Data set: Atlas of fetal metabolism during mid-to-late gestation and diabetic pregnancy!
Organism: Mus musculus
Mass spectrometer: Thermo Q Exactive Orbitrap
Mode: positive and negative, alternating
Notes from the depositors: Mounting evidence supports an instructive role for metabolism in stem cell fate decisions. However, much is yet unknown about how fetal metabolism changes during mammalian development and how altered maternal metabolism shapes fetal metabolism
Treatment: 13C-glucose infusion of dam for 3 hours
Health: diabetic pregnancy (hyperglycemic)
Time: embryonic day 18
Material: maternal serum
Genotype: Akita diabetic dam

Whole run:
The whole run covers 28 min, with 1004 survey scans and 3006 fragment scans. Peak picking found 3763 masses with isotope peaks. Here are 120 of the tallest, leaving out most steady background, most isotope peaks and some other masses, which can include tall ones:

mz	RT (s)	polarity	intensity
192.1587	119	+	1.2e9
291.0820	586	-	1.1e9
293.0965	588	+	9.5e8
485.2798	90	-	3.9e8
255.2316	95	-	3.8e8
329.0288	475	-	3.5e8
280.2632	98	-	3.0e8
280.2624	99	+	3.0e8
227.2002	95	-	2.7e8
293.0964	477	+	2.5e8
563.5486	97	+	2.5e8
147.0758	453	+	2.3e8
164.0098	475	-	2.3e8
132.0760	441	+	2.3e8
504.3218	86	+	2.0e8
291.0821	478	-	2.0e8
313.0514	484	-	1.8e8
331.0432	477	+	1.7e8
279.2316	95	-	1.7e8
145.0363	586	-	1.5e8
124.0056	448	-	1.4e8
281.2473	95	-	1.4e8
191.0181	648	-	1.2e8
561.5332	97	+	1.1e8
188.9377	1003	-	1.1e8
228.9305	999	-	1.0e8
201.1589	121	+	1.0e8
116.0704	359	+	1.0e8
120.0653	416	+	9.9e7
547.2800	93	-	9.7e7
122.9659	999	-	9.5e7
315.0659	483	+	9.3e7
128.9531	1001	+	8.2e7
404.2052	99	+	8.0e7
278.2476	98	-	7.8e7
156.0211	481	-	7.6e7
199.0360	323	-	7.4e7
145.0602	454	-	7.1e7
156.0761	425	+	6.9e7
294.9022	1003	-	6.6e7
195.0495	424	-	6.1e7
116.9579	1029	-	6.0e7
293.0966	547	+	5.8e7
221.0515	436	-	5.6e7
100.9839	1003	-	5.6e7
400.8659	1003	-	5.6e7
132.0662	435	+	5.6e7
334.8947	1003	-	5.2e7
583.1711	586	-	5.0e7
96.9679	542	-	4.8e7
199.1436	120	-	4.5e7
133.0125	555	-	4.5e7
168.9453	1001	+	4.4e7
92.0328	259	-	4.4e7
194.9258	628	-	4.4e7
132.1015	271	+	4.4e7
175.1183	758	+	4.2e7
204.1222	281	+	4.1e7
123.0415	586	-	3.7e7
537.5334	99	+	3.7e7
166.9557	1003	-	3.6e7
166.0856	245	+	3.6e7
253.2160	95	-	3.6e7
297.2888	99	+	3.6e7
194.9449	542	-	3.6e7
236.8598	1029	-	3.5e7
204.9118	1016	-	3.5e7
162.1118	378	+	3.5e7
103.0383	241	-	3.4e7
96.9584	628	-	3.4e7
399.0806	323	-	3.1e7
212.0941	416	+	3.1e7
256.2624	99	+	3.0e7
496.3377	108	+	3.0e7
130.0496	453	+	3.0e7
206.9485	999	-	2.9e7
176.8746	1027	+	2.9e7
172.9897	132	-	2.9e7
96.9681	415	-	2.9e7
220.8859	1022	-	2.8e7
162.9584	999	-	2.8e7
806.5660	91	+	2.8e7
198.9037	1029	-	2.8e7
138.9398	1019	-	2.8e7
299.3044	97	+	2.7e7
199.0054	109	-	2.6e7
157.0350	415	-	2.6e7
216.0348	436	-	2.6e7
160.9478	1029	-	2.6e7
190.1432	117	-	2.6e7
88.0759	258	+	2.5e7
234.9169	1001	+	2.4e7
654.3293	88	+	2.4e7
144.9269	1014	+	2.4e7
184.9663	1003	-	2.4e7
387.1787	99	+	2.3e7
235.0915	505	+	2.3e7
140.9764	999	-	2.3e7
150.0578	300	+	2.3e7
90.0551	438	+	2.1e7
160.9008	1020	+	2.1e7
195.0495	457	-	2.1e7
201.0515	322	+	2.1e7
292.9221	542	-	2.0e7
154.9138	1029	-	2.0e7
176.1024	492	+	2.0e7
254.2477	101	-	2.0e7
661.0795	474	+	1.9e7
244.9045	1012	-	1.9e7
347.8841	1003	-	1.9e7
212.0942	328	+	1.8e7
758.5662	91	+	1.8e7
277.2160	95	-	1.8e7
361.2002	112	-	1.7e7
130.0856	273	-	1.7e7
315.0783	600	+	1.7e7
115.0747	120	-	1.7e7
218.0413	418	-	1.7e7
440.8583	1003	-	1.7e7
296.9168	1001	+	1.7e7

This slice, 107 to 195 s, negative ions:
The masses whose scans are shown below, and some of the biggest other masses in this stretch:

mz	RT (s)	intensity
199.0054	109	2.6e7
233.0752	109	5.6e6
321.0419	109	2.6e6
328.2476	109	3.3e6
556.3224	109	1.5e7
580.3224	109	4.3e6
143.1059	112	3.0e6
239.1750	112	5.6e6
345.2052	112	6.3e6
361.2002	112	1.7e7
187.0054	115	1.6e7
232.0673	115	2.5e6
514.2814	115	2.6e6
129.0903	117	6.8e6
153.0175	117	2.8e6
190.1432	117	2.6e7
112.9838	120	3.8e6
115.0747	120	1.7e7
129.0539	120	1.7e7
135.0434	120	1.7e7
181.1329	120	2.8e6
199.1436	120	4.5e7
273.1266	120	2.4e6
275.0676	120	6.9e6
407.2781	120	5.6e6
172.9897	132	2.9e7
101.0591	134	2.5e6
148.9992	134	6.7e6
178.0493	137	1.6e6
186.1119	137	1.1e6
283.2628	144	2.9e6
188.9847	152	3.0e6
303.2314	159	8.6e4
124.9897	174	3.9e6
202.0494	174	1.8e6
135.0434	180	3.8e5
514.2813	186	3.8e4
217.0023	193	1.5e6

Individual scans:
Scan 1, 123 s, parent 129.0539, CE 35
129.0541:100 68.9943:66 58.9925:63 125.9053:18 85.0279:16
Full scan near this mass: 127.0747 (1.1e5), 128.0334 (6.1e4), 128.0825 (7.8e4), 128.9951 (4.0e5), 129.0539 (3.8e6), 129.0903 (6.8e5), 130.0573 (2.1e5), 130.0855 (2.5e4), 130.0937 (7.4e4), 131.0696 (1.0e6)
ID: Ion formula probably C6H9O3-.

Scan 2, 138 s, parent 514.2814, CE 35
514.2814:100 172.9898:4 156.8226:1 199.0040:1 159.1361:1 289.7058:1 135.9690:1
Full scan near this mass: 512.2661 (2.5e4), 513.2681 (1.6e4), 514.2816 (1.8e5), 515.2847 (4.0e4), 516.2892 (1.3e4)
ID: Ion formula probably C26H44NO7S-. This scan alone may not settle the call.

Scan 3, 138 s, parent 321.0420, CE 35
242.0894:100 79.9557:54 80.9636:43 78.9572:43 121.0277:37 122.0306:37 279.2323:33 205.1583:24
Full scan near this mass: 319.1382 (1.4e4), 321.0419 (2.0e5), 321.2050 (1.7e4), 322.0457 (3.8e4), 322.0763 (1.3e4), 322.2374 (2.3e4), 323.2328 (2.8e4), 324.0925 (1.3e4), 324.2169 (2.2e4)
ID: Ion formula probably C15H13O6S-. This scan alone may not settle the call. Much of the strong signal is not assigned to this ion.

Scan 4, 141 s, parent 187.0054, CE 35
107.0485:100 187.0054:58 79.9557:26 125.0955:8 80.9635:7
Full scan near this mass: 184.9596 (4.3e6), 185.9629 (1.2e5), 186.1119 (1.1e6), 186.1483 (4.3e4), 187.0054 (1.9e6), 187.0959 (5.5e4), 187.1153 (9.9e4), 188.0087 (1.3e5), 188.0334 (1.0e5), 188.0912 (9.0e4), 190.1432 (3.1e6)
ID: Precursor loses SO3 to 107.0485. Ion formula probably C7H7O4S-. This spectrum alone may not be enough to confirm it. Much of the strong signal is not assigned to this ion.

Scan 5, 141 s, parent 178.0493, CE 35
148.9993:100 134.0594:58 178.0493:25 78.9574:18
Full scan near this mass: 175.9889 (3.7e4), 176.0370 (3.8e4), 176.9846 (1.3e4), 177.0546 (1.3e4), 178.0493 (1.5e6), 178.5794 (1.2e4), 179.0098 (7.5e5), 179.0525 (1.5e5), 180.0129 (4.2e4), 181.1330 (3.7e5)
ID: Precursor loses CO2 to 134.0594. Ion formula probably C9H8NO3-. This spectrum alone may not be enough to confirm it. Much of the strong signal is not assigned to this ion.

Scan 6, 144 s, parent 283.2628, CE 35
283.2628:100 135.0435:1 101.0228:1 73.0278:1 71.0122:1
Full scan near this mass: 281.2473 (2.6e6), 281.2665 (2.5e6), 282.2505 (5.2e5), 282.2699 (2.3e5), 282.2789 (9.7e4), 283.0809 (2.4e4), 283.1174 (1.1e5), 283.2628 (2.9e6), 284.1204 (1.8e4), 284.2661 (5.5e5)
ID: Ion formula probably C18H35O2-.

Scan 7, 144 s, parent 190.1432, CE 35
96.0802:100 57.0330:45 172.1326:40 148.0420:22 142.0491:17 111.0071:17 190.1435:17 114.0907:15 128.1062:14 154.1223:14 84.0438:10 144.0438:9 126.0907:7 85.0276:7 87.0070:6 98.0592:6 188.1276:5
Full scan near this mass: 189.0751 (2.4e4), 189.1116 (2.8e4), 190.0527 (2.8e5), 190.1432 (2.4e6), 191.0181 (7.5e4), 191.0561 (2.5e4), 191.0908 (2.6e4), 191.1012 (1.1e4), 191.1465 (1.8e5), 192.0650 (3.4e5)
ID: Precursor loses H2O to 172.1326, 2 H2O to 154.1223. Composition C9H20NO3-; not identified further.

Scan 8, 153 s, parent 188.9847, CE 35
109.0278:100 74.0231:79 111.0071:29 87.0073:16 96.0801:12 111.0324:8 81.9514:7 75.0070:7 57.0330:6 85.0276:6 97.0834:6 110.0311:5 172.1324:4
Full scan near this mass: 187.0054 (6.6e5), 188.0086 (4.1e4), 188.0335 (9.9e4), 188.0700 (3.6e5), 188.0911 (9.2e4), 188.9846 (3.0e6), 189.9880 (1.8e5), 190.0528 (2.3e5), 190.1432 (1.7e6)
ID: Precursor loses SO3 to 109.0278. Composition C6H5O5S-; not identified further. This scan alone may not settle the call. Much of the strong signal is not assigned to this ion.

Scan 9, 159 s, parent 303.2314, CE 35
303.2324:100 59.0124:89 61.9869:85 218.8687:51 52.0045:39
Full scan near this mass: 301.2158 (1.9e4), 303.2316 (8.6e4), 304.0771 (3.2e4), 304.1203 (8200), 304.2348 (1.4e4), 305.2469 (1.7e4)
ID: Ion formula probably C20H31O2-.

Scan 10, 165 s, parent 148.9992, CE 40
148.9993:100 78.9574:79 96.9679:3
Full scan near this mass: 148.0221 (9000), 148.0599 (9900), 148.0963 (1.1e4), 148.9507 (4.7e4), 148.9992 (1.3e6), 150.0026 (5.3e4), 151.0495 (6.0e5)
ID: Ion formula probably C4H6O4P-. This scan alone may not settle the call.

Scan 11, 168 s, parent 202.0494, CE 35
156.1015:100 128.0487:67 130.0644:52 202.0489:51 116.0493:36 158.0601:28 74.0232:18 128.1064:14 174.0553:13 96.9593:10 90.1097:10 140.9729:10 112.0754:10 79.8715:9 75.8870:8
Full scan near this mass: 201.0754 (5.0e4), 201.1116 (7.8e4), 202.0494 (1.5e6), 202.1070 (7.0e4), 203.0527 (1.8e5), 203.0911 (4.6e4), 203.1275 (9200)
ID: Precursor loses CO to 174.0553, CO2 to 158.0601, C2H2O3 to 128.0487, C3H2O3 to 116.0493. [M-H]- of C11H9NO3; best candidate, uncertain: Indole-3-pyrubate, O=C(O)C(=O)Cc1c[nH]c2ccccc12.

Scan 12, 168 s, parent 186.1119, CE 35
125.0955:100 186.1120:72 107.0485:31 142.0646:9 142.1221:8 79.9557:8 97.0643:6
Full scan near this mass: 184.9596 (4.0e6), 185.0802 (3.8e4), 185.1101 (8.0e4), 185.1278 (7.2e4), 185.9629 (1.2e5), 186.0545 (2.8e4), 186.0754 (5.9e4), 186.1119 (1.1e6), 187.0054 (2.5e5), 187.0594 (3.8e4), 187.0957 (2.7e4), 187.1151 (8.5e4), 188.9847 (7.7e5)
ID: C9H16NO3-; most likely C9H17NO3 as [M-H]-. No structure assigned. Much of the strong signal is not assigned to this ion.

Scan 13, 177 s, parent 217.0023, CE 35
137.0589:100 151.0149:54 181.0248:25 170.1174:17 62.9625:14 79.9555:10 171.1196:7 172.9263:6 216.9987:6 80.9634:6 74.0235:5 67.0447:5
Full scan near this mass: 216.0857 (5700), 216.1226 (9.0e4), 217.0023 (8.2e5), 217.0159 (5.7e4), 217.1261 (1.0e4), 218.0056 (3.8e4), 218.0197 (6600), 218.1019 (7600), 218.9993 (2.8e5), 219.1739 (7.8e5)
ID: Ion formula probably C7H6ClN2O4-. This scan alone may not settle the call.

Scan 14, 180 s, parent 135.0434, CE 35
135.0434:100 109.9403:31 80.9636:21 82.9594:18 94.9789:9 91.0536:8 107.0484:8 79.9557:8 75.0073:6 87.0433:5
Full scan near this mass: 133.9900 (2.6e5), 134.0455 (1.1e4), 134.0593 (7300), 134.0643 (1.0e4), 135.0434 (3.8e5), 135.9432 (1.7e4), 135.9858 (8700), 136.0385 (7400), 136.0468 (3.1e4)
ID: Precursor loses CO to 107.0484, CO2 to 91.0536. No formula scored well. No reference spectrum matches.

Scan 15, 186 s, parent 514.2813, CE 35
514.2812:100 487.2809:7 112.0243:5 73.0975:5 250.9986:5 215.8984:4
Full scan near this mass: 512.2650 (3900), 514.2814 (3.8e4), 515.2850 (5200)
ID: Ion formula probably C26H44NO7S-.

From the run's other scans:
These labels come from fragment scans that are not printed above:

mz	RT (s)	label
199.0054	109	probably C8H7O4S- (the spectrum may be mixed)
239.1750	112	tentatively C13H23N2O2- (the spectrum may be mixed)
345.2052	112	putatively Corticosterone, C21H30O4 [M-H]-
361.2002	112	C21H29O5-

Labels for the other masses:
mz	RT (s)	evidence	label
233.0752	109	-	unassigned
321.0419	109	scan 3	tentatively C15H13O6S- (the spectrum may be mixed)
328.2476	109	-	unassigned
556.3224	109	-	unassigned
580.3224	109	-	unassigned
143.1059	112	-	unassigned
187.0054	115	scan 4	tentatively C7H7O4S- (the spectrum may be mixed)
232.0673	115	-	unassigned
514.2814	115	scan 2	tentatively C26H44NO7S-
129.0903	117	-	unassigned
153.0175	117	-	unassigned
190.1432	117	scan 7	probably C9H20NO3-
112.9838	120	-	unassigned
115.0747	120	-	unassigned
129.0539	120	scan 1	tentatively C6H9O3-
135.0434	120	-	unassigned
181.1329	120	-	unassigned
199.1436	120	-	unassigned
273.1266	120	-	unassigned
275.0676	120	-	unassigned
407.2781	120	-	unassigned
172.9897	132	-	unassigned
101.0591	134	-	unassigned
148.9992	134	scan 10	tentatively C4H6O4P-
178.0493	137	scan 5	tentatively C9H8NO3- (the spectrum may be mixed)
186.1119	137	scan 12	probably C9H17NO3 [M-H]- (the spectrum may be mixed)
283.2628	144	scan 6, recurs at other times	tentatively C18H35O2- (perhaps background, or a peak's tail)
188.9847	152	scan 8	probably C6H5O5S- (the spectrum may be mixed)
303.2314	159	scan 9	tentatively C20H31O2-
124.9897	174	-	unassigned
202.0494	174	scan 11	tentatively Indole-3-pyrubate, C11H9NO3 [M-H]-
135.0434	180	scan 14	unassigned
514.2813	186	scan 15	tentatively C26H44NO7S-
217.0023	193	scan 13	tentatively C7H6ClN2O4-